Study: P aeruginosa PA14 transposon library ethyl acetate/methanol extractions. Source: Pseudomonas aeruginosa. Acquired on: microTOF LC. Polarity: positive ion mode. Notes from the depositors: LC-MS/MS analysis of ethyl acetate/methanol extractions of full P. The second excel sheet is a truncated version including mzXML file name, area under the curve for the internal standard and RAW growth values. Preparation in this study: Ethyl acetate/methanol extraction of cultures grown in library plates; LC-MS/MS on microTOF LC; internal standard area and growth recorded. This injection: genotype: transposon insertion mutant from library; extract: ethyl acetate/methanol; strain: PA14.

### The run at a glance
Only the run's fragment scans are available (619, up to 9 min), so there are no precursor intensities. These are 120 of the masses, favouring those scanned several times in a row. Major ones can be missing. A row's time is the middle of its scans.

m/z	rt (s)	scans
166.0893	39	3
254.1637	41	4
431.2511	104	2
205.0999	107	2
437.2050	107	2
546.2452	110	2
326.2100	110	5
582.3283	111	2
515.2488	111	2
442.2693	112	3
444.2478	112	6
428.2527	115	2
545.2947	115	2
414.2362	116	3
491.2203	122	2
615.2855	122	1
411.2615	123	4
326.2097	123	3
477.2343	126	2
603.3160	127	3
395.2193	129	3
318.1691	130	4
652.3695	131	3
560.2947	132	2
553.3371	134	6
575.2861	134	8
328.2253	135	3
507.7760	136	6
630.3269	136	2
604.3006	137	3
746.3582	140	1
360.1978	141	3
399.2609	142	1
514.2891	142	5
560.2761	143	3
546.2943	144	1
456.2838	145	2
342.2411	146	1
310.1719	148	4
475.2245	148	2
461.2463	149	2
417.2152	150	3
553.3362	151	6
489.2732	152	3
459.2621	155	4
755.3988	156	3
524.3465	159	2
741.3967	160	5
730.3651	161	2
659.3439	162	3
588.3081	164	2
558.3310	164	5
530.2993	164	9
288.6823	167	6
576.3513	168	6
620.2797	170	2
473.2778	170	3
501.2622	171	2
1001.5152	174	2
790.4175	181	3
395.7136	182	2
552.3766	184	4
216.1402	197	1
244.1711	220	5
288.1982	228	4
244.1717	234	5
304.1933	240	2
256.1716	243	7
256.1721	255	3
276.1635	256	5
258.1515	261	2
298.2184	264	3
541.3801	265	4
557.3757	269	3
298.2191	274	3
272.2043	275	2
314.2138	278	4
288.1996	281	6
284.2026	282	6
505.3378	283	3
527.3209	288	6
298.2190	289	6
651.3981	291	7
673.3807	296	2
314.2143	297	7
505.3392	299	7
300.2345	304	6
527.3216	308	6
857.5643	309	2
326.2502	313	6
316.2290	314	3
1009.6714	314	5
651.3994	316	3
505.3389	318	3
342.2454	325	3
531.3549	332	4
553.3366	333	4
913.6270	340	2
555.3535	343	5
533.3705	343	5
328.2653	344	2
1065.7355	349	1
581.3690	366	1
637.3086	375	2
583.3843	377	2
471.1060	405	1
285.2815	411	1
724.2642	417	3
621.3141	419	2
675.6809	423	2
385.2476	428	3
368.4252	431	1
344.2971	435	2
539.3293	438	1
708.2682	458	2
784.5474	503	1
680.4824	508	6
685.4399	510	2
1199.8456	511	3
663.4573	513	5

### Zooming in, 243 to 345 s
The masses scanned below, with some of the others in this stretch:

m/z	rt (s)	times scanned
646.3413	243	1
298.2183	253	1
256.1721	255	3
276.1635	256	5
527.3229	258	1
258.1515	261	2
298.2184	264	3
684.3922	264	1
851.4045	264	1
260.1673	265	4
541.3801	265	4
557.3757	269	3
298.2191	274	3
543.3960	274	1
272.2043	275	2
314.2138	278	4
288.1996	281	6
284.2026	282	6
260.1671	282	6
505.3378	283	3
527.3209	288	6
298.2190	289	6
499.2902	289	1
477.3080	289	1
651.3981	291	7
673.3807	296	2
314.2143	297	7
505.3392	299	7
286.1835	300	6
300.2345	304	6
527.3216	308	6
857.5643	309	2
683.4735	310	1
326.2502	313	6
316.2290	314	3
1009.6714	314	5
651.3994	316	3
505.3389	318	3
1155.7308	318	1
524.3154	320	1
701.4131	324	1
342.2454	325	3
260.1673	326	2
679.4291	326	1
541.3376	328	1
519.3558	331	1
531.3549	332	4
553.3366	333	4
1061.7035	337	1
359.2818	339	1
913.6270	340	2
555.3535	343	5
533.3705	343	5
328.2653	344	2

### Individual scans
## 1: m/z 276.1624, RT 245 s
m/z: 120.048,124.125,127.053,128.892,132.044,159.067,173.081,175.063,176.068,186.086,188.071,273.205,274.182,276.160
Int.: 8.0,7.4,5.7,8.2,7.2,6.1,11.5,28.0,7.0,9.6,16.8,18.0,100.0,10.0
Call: Best ion formula, uncertain: C16H22NO3+. A better scan would help confirm this. Some main peaks are unassigned, so the spectrum may be mixed.

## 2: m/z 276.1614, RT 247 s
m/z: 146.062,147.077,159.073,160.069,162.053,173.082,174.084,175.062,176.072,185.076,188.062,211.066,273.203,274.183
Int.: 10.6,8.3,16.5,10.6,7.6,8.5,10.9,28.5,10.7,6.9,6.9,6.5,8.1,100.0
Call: Best ion formula, uncertain: C16H22NO3+. A better scan would help confirm this. Some main peaks are unassigned, so the spectrum may be mixed.

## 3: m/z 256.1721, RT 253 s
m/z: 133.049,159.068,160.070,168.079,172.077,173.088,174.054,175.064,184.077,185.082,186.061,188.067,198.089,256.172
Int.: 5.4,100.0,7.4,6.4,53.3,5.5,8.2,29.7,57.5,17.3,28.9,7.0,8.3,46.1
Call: Likely calcium adduct ion: CaC13H28O2+. Confidence 0.65.

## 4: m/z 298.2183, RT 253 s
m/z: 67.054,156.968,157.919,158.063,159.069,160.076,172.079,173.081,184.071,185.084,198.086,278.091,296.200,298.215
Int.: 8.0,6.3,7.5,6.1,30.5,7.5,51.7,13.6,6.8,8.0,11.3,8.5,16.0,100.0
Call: Best ion formula, uncertain: C20H28NO+. A better scan would help confirm this.

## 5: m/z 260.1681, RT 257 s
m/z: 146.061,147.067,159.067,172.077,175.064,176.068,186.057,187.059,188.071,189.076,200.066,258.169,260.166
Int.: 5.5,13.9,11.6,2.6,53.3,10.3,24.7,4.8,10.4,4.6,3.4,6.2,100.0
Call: Tentatively 2-heptyl-3-hydroxy-4(1H)-Quinolone, CCCCCCCc1nc2ccccc2c(O)c1O (C16H21NO2, [M+H]+). Confidence 0.52.
Chance of each structure for C16H21NO2 [M+H]+:
2-heptyl-3-hydroxy-4(1H)-Quinolone, CCCCCCCc1nc2ccccc2c(O)c1O (0.52)
other (0.48)
Fragment ions:
m/z 146.061 C9H8NO+
m/z 172.077 C11H10NO+ loss of C5H12O
m/z 188.071 C11H10NO2+ loss of C5H12
m/z 260.166 C16H22NO2+ precursor

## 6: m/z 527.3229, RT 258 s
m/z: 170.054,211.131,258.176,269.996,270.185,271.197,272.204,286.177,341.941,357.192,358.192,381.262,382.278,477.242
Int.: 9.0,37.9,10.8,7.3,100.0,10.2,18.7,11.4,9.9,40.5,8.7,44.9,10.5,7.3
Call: Tentatively Rha-C10-C10, CCCCCCCC(CC(=O)O)OC(=O)CC(CCCCCCC)OC1OC(C)C(O)C(O)C1O or a related isomer (C26H48O9, [M+Na]+). A better scan would help confirm this. Confidence 0.61.
Fragment ions:
m/z 381.262 C20H38NaO5+

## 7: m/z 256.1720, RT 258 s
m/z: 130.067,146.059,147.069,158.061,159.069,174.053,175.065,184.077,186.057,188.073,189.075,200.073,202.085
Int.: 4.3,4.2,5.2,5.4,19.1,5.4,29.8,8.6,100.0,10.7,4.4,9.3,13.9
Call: Likely calcium adduct ion: CaC13H28O2+. Confidence 0.89.

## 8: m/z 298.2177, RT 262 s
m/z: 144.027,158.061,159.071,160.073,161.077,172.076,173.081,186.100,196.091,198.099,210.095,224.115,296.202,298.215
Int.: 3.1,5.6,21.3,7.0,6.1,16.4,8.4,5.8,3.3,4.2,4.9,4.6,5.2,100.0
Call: Ion C20H28NO+, likely [M+H]+ of C20H27NO; structure open.

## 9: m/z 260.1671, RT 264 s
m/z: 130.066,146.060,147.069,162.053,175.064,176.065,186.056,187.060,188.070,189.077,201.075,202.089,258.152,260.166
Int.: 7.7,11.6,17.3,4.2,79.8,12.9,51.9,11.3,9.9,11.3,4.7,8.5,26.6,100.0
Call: Ion C16H22NO2+, likely [M+H]+ of C16H21NO2; structure open. Confidence 0.76.
Chance of each structure for C16H21NO2 [M+H]+:
2-heptyl-3-hydroxy-4(1H)-Quinolone, CCCCCCCc1nc2ccccc2c(O)c1O (0.37)
other (0.63)
Fragment ions:
m/z 130.066 C9H8N+
m/z 146.060 C9H8NO+
m/z 162.053 C9H8NO2+ loss of C7H14
m/z 188.070 C11H10NO2+ loss of C5H12
m/z 260.166 C16H22NO2+ precursor

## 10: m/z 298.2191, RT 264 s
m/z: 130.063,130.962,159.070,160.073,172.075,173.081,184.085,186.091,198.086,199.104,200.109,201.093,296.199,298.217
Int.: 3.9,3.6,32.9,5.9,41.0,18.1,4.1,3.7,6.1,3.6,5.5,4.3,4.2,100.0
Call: Best ion formula, uncertain: C20H28NO+. A better scan would help confirm this.

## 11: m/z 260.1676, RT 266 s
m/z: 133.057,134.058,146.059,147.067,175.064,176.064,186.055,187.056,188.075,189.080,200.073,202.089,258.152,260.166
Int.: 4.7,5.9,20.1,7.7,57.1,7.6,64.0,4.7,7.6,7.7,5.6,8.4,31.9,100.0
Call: Ion C16H22NO2+, likely [M+H]+ of C16H21NO2; structure open.

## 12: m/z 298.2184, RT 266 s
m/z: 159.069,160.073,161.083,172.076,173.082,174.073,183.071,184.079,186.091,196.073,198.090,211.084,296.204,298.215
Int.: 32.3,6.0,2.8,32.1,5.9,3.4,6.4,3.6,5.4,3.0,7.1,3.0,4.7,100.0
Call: Tentatively CCCCCCCCC=CCc1cc(=O)c2ccccc2[nH]1 or a related isomer (C20H27NO, [M+H]+). Confidence 0.50.
Fragment ions:
m/z 172.076 C11H10NO+
m/z 186.091 C12H12NO+
m/z 198.090 C13H12NO+
m/z 298.215 C20H28NO+ precursor

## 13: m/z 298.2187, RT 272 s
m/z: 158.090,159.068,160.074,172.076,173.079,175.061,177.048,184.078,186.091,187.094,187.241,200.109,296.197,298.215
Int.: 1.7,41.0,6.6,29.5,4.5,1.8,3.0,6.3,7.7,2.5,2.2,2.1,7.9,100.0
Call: Tentatively CCCCCCCCC=CCc1cc(=O)c2ccccc2[nH]1 or a related isomer (C20H27NO, [M+H]+). Confidence 0.64. Class: Quinolines and derivatives.
Chance of each structure for C20H27NO [M+H]+:
CCCCCCCCC=CCc1cc(=O)c2ccccc2[nH]1 (0.50)
2-[(E)-dec-1-enyl]-1-methylquinolin-4-one, CCCCCCCCC=Cc1cc(=O)c2ccccc2n1C (0.06)
2-octyl-1-prop-1-enylquinolin-4-one, CC=Cn1c(CCCCCCCC)cc(=O)c2ccccc21 (0.04)
other (0.40)
Fragment ions:
m/z 172.076 C11H10NO+
m/z 184.078 C12H10NO+
m/z 186.091 C12H12NO+
m/z 298.215 C20H28NO+ precursor

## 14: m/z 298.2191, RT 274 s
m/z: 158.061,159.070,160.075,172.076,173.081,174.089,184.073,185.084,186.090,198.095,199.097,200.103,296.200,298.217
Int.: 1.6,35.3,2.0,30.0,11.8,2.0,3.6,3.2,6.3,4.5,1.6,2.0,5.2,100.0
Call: Tentatively CCCCCCCCC=CCc1cc(=O)c2ccccc2[nH]1 or a related isomer (C20H27NO, [M+H]+).

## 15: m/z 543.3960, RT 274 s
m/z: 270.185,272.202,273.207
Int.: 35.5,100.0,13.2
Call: Best ion formula, uncertain: C36H51N2O2+. Confidence 0.77.
Fragment ions:
m/z 270.185 C18H24NO+
m/z 272.202 C18H26NO+

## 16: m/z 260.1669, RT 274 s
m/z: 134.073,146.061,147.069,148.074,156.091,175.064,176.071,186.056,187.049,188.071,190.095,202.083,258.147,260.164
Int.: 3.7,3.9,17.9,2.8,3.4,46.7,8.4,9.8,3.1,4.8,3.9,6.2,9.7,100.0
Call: Ion C16H22NO2+, likely [M+H]+ of C16H21NO2; structure open. Confidence 0.74.
Chance of each structure for C16H21NO2 [M+H]+:
2-heptyl-3-hydroxy-4(1H)-Quinolone, CCCCCCCc1nc2ccccc2c(O)c1O (0.24)
other (0.76)
Fragment ions:
m/z 146.061 C9H8NO+
m/z 176.071 C10H10NO2+ loss of C6H12
m/z 188.071 C11H10NO2+ loss of C5H12
m/z 260.164 C16H22NO2+ precursor

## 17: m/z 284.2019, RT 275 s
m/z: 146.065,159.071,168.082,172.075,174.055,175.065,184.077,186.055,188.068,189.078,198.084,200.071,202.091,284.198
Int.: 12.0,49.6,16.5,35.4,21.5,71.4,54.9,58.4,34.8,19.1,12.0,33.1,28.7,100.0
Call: Likely calcium adduct ion: CaC13H30N3O+. Confidence 0.91.

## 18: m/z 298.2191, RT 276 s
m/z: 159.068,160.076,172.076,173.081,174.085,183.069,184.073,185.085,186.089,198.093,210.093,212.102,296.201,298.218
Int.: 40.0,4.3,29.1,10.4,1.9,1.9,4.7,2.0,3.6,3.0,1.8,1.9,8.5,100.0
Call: Tentatively CCCCCCCCC=CCc1cc(=O)c2ccccc2[nH]1 or a related isomer (C20H27NO, [M+H]+). Confidence 0.52.
Fragment ions:
m/z 160.076 C10H10NO+
m/z 172.076 C11H10NO+
m/z 186.089 C12H12NO+
m/z 198.093 C13H12NO+
m/z 298.218 C20H28NO+ precursor

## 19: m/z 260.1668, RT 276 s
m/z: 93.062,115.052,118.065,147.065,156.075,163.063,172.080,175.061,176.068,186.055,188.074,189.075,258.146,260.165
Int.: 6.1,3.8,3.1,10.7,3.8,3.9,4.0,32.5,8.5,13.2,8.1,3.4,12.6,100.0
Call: Ion C16H22NO2+, likely [M+H]+ of C16H21NO2; structure open.

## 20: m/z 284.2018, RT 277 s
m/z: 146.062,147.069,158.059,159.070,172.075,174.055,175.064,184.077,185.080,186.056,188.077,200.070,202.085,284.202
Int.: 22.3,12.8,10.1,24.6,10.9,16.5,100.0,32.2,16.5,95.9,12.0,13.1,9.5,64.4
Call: Likely calcium adduct ion: CaC13H30N3O+. Confidence 0.91.

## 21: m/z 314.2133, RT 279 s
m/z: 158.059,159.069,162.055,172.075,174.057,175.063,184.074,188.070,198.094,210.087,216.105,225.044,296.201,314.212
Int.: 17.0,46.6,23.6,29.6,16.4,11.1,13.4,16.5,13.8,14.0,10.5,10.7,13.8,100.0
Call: Ion C20H28NO2+, likely [M+H]+ of C20H27NO2; structure open. Confidence 0.87.
Fragment ions:
m/z 158.059 C10H8NO+
m/z 162.055 C9H8NO2+
m/z 172.075 C11H10NO+
m/z 188.070 C11H10NO2+
m/z 296.201 C20H26NO+ loss of H2O
m/z 314.212 C20H28NO2+ precursor

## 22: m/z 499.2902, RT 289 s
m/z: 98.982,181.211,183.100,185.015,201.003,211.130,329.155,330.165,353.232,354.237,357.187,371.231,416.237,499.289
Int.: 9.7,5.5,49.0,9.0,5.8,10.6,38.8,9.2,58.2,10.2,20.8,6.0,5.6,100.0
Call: Tentatively CCCCCCCC(CC(=O)O)OC(=O)CC(CCCCC)OC1OC(C)C(O)C(O)C1O or a related isomer (C24H44O9, [M+Na]+). Confidence 0.52. Class: Fatty Acyls.
Chance of each structure for C24H44O9 [M+Na]+:
CCCCCCCC(CC(=O)O)OC(=O)CC(CCCCC)OC1OC(C)C(O)C(O)C1O (0.14)
CCCCCCCC(CC(=O)OC(CCCCC)CC(=O)O)OC1OC(C)C(O)C(O)C1O (in silico) (0.05)
other (0.81)
Fragment ions:
m/z 201.003 C7H5O7+
m/z 211.130 C10H20NaO3+
m/z 329.155 C14H26NaO7+
m/z 371.231 C16H35O9+
m/z 499.289 C24H44NaO9+ precursor

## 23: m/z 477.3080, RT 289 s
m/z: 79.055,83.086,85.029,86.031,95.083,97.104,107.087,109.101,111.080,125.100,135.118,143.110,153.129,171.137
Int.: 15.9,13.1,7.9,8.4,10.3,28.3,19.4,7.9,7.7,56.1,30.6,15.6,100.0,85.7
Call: Elutes with scan 22, and the two masses fit one molecule, C24H44O9, as [M+Na]+ there and [M+H]+ here. That would make the ion C24H45O9+.
Chance of each structure for C24H44O9 [M+H]+:
CCCCCCCC(CC(=O)O)OC(=O)CC(CCCCC)OC1OC(C)C(O)C(O)C1O (0.18)
CCCCCCCC(CC(=O)OC(CCCCC)CC(=O)O)OC1OC(C)C(O)C(O)C1O (in silico) (0.07)
other (0.75)
Fragment ions:
m/z 79.055 C6H7+
m/z 83.086 C6H11+
m/z 85.029 C4H5O2+
m/z 107.087 C8H11+
m/z 109.101 C8H13+
m/z 111.080 C7H11O+
m/z 135.118 C10H15+
m/z 153.129 C10H17O+
m/z 171.137 C10H19O2+

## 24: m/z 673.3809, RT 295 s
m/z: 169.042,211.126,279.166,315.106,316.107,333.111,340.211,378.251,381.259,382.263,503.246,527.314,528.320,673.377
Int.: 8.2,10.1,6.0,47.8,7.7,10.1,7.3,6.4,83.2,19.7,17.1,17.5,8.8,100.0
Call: Tentatively Rha-Rha-C10-C10, CCCCCCCC(CC(=O)O)OC(=O)CC(CCCCCCC)OC1OC(C)C(O)C(O)C1OC1OC(C)C(O)C(O)C1O or a related isomer (C32H58O13, [M+Na]+). Confidence 0.63.
Fragment ions:
m/z 527.314 C26H48NaO9+
m/z 673.377 C32H58NaO13+ precursor

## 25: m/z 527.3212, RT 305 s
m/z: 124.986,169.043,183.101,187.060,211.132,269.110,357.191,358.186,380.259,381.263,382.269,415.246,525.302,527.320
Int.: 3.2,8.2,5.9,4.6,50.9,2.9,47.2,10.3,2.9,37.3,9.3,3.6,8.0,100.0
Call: [M+Na]+ of C26H48O9; probably Rha-C10-C10, CCCCCCCC(CC(=O)O)OC(=O)CC(CCCCCCC)OC1OC(C)C(O)C(O)C1O or a near isomer. Confidence 0.77. Class: Fatty Acyls.
Fragment ions:
m/z 183.101 C10H15O3+
m/z 187.060 C8H11O5+
m/z 527.320 C26H48NaO9+ precursor

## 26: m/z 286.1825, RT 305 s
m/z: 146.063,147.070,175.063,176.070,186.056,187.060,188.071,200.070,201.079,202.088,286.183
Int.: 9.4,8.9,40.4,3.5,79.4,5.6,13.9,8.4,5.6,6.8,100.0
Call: Likely calcium adduct ion: CaC17H28N+. Confidence 0.81.

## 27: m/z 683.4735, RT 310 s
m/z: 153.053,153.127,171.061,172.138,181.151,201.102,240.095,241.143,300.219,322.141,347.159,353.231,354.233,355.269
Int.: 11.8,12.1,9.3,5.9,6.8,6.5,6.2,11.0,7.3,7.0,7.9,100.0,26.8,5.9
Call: Best ion formula, uncertain: C44H63N2O4+. This ion alone may not settle the call. Confidence 0.59.
Fragment ions:
m/z 153.127 C10H17O+
m/z 201.102 C12H13N2O+
m/z 241.143 C13H21O4+
m/z 322.141 C20H20NO3+

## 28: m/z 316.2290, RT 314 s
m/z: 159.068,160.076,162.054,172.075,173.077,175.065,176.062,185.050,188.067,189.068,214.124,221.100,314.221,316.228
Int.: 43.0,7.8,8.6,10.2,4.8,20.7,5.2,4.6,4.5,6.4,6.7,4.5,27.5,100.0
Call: Best ion formula, uncertain: C20H30NO2+. A better scan would help confirm this.

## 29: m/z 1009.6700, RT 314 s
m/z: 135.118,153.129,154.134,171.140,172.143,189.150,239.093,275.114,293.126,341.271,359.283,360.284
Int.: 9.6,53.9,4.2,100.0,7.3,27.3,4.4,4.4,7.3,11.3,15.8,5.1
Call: Tentatively Rha-C10-C10, CCCCCCCC(CC(=O)O)OC(=O)CC(CCCCCCC)OC1OC(C)C(O)C(O)C1O or a related isomer (C26H48O9, [2M+H]+). This ion alone may not settle the call. Confidence 0.51.
Fragment ions:
m/z 135.118 C10H15+
m/z 171.140 C10H19O2+
m/z 189.150 C10H21O3+
m/z 239.093 C12H15O5+
m/z 275.114 C12H19O7+
m/z 293.126 C12H21O8+
m/z 341.271 C20H37O4+
m/z 359.283 C20H39O5+

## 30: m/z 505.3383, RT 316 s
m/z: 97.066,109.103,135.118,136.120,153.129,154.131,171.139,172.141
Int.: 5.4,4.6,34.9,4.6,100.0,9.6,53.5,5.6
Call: Elutes with scan 29, and the two masses fit one molecule, C26H48O9, as [2M+H]+ there and [M+H]+ here. [M+H]+ of C26H48O9; probably Rha-C10-C10, CCCCCCCC(CC(=O)O)OC(=O)CC(CCCCCCC)OC1OC(C)C(O)C(O)C1O or a near isomer. Confidence 0.79.
Fragment ions:
m/z 97.066 C6H9O+
m/z 109.103 C8H13+
m/z 135.118 C10H15+
m/z 153.129 C10H17O+
m/z 171.139 C10H19O2+

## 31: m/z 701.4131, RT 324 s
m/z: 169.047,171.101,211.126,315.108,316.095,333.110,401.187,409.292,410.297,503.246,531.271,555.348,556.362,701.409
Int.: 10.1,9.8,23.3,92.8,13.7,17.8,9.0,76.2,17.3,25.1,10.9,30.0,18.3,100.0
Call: Tentatively CCCCCCCCCC(CC(=O)O)OC(=O)CC(CCCCCCC)OC1OC(C)C(O)C(O)C1OC1OC(C)C(O)C(O)C1O or a related isomer (C34H62O13, [M+Na]+). Confidence 0.52. Class: Fatty Acyls.
Chance of each structure for C34H62O13 [M+Na]+:
CCCCCCCCCC(CC(=O)O)OC(=O)CC(CCCCCCC)OC1OC(C)C(O)C(O)C1OC1OC(C)C(O)C(O)C1O (0.38)
other (0.62)
Fragment ions:
m/z 169.047 C6H10NaO4+
m/z 171.101 C9H15O3+
m/z 531.271 C24H44NaO11+
m/z 555.348 C28H52NaO9+
m/z 701.409 C34H62NaO13+ precursor

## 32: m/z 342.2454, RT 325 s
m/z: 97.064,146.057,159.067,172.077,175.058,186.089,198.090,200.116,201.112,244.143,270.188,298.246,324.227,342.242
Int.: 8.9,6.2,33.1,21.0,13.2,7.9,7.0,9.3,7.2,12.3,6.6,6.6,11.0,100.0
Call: Best ion formula, uncertain: C22H32NO2+.

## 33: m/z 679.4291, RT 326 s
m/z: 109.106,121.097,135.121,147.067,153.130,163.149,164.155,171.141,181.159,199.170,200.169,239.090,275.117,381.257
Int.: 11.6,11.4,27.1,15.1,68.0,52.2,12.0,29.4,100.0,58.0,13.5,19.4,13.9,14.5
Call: Appears at about the same time as scan 31, and the two masses fit one molecule, C34H62O13, as [M+Na]+ there and [M+H]+ here. So this ion is probably C34H63O13+.
Chance of each structure for C34H62O13 [M+H]+:
CCCCCCCCCC(CC(=O)O)OC(=O)CC(CCCCCCC)OC1OC(C)C(O)C(O)C1OC1OC(C)C(O)C(O)C1O (0.24)
CCCCCCCCCC(CC(=O)OC(CCCCCCC)CC(=O)O)OC1OC(C)C(O)C(O)C1OC1OC(C)C(O)C(O)C1O (0.13)
CCCCCCCCCC(CC(=O)O)OC(=O)CC(CCCCCCC)OC1OC(C)C(O)C(OC2OC(C)C(O)C(O)C2O)C1O (0.03)
other (0.60)
Fragment ions:
m/z 163.149 C12H19+
m/z 181.159 C12H21O+
m/z 199.170 C12H23O2+
m/z 239.090 C12H15O5+

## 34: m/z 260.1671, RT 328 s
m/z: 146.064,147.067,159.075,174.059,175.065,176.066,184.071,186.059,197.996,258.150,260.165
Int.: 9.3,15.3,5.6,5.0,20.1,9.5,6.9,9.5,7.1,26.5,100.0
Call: Ion C16H22NO2+, likely [M+H]+ of C16H21NO2; structure open.

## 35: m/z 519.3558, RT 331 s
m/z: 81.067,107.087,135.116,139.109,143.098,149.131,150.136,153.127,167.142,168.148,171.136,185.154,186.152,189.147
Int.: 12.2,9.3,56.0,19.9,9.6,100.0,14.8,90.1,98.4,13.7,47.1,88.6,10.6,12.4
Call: Ion C27H51O9+, likely [M+H]+ of C27H50O9; structure open. This ion alone may not settle the call. Confidence 0.87.
Fragment ions:
m/z 107.087 C8H11+
m/z 135.116 C10H15+
m/z 149.131 C11H17+
m/z 153.127 C10H17O+
m/z 167.142 C11H19O+
m/z 171.136 C10H19O2+
m/z 185.154 C11H21O2+
m/z 189.147 C10H21O3+

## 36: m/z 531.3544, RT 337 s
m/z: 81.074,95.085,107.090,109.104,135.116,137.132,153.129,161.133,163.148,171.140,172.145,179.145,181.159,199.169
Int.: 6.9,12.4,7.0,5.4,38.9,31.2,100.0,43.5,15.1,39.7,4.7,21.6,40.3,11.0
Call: Ion C28H51O9+, likely [M+H]+ of C28H50O9; structure open. Confidence 0.86. Class: Fatty Acyls.
Fragment ions:
m/z 95.085 C7H11+
m/z 135.116 C10H15+
m/z 137.132 C10H17+
m/z 153.129 C10H17O+
m/z 161.133 C12H17+
m/z 163.148 C12H19+
m/z 171.140 C10H19O2+
m/z 179.145 C12H19O+
m/z 181.159 C12H21O+
m/z 199.169 C12H23O2+

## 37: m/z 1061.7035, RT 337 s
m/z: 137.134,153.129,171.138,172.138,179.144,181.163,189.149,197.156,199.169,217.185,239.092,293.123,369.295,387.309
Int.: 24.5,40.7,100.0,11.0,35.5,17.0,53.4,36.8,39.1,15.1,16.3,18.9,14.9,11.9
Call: Tentatively CCCCC=CCCCC(CC(=O)OC(CCCCCCC)CC(=O)O)OC1OC(C)C(O)C(O)C1O or a related isomer (C28H50O9, [2M+H]+). Confidence 0.51. Class: Fatty Acyls. This ion alone may not settle the call.
Fragment ions:
m/z 137.134 C10H17+
m/z 153.129 C10H17O+
m/z 171.138 C10H19O2+
m/z 179.144 C12H19O+
m/z 189.149 C10H21O3+
m/z 199.169 C12H23O2+
m/z 239.092 C12H15O5+
m/z 293.123 C12H21O8+

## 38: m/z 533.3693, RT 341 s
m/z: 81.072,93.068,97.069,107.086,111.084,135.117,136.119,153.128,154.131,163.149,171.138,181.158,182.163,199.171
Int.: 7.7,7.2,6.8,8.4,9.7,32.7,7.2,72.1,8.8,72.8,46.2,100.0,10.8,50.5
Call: Tentatively CCCCCCCCCC(CC(=O)OC(CCCCCCC)CC(=O)O)OC1OC(C)C(O)C(O)C1O or a related isomer (C28H52O9, [M+H]+). Confidence 0.52.
Chance of each structure for C28H52O9 [M+H]+:
CCCCCCCCCC(CC(=O)OC(CCCCCCC)CC(=O)O)OC1OC(C)C(O)C(O)C1O (0.26)
CCCCCCCCCC(CC(=O)O)OC(=O)CC(CCCCCCC)OC1OC(C)C(O)C(O)C1O (0.18)
other (0.56)
Fragment ions:
m/z 93.068 C7H9+
m/z 107.086 C8H11+
m/z 135.117 C10H15+
m/z 153.128 C10H17O+
m/z 163.149 C12H19+
m/z 171.138 C10H19O2+
m/z 181.158 C12H21O+
m/z 199.171 C12H23O2+

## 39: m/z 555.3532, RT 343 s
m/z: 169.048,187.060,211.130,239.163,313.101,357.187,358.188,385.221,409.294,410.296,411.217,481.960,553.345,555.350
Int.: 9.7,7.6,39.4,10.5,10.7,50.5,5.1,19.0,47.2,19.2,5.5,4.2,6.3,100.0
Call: Elutes with scan 38, and the two masses fit one molecule, C28H52O9, as [M+H]+ there and [M+Na]+ here. Going by this scan only: Tentatively CCCCCCCCCC(CC(=O)O)OC(=O)CC(CCCCCCC)OC1OC(C)C(O)C(O)C1O or a related isomer (C28H52O9, [M+Na]+). Confidence 0.51.
Chance of each structure for C28H52O9 [M+Na]+:
CCCCCCCCCC(CC(=O)O)OC(=O)CC(CCCCCCC)OC1OC(C)C(O)C(O)C1O (0.40)
CCCCCCCCCC(CC(=O)OC(CCCCCCC)CC(=O)O)OC1OC(C)C(O)C(O)C1O (0.15)
other (0.45)
Fragment ions:
m/z 211.130 C10H20NaO3+

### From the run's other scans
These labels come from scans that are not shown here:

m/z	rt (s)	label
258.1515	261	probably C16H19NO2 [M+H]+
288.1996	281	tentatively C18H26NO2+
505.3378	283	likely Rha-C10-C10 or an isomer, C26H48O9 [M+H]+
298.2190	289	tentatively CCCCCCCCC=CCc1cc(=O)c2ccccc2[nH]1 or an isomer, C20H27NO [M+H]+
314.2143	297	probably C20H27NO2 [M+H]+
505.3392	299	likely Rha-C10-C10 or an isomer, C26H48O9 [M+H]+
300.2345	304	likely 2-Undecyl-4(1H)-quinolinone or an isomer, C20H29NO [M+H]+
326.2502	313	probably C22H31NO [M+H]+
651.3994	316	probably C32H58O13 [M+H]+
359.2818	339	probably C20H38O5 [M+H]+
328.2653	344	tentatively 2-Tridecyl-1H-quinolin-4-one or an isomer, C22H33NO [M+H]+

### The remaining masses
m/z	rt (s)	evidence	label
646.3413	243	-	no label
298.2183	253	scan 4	tentatively C20H28NO+
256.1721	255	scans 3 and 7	probably a calcium adduct ion
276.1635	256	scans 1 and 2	tentatively C16H22NO3+ (the spectrum may be mixed)
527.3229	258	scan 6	tentatively Rha-C10-C10 or an isomer, C26H48O9 [M+Na]+
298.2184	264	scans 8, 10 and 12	tentatively CCCCCCCCC=CCc1cc(=O)c2ccccc2[nH]1 or an isomer, C20H27NO [M+H]+
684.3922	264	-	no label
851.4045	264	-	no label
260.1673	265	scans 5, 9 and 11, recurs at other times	tentatively 2-heptyl-3-hydroxy-4(1H)-Quinolone, C16H21NO2 [M+H]+ (perhaps background, or a peak's tail)
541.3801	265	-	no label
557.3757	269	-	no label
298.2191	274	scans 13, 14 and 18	tentatively CCCCCCCCC=CCc1cc(=O)c2ccccc2[nH]1 or an isomer, C20H27NO [M+H]+
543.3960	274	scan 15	tentatively C36H51N2O2+
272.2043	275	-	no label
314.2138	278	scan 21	probably C20H27NO2 [M+H]+
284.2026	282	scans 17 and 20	probably a calcium adduct ion
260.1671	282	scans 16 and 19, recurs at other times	probably C16H21NO2 [M+H]+ (perhaps background, or a peak's tail)
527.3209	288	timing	probably [M+Na]+ of the molecule that gives 505.3378 (likely Rha-C10-C10 or an isomer)
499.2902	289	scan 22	tentatively CCCCCCCC(CC(=O)O)OC(=O)CC(CCCCC)OC1OC(C)C(O)C(O)C1O or an isomer, C24H44O9 [M+Na]+
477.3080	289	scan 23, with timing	probably [M+H]+ of the molecule that gives 499.2902 (C24H44O9)
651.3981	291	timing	probably [M+H]+ of the molecule that gives 673.3807 (tentatively Rha-Rha-C10-C10 or an isomer)
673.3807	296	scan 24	tentatively Rha-Rha-C10-C10 or an isomer, C32H58O13 [M+Na]+
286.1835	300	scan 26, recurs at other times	probably a calcium adduct ion (perhaps background, or a peak's tail)
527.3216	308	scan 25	likely Rha-C10-C10 or an isomer, C26H48O9 [M+Na]+
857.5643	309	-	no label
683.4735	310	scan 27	tentatively C44H63N2O4+
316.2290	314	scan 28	tentatively C20H30NO2+
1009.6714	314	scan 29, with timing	probably [2M+H]+ of the molecule that gives 505.3389 (likely Rha-C10-C10 or an isomer)
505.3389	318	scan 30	likely Rha-C10-C10 or an isomer, C26H48O9 [M+H]+
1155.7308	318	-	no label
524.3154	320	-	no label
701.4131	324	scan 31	tentatively CCCCCCCCCC(CC(=O)O)OC(=O)CC(CCCCCCC)OC1OC(C)C(O)C(O)C1OC1OC(C)C(O)C(O)C1O or an isomer, C34H62O13 [M+Na]+
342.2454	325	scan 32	tentatively C22H32NO2+
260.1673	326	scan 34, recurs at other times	probably C16H21NO2 [M+H]+ (perhaps background, or a peak's tail)
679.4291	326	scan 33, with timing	probably [M+H]+ of the molecule that gives 701.4131 (C34H62O13)
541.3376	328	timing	probably [M+Na]+ of the molecule that gives 519.3558 (C27H50O9)
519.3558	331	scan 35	probably C27H50O9 [M+H]+
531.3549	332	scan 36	probably C28H50O9 [M+H]+
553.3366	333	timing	probably [M+Na]+ of the molecule that gives 531.3549 (C28H50O9)
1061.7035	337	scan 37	tentatively CCCCC=CCCCC(CC(=O)OC(CCCCCCC)CC(=O)O)OC1OC(C)C(O)C(O)C1O or an isomer, C28H50O9 [2M+H]+
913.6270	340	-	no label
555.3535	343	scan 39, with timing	tentatively CCCCCCCCCC(CC(=O)O)OC(=O)CC(CCCCCCC)OC1OC(C)C(O)C(O)C1O or an isomer, C28H52O9 [M+Na]+, though it may just be [M+Na]+ of the molecule that gives 533.3705 (C28H52O9)
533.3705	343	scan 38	tentatively CCCCCCCCCC(CC(=O)OC(CCCCCCC)CC(=O)O)OC1OC(C)C(O)C(O)C1O or an isomer, C28H52O9 [M+H]+

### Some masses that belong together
- At 283 s, 2 masses probably come from one molecule, likely Rha-C10-C10 or an isomer (C26H48O9): 505.3378 [M+H]+ and 527.3209 [M+Na]+.
- At 289 s, 2 masses probably come from one molecule, tentatively CCCCCCCC(CC(=O)O)OC(=O)CC(CCCCC)OC1OC(C)C(O)C(O)C1O or an isomer (C24H44O9): 499.2902 [M+Na]+ and 477.3080 [M+H]+.
- At 296 s, 2 masses probably come from one molecule, tentatively Rha-Rha-C10-C10 or an isomer (C32H58O13): 673.3807 [M+Na]+ and 651.3981 [M+H]+.
- At 318 s, 2 masses probably come from one molecule, likely Rha-C10-C10 or an isomer (C26H48O9): 505.3389 [M+H]+ and 1009.6714 [2M+H]+.
- At 324 s, 2 masses probably come from one molecule, tentatively CCCCCCCCCC(CC(=O)O)OC(=O)CC(CCCCCCC)OC1OC(C)C(O)C(O)C1OC1OC(C)C(O)C(O)C1O or an isomer (C34H62O13): 701.4131 [M+Na]+ and 679.4291 [M+H]+.
- At 331 s, 2 masses probably come from one molecule, C27H50O9: 519.3558 [M+H]+ and 541.3376 [M+Na]+.
- At 332 s, 2 masses probably come from one molecule, C28H50O9: 531.3549 [M+H]+ and 553.3366 [M+Na]+.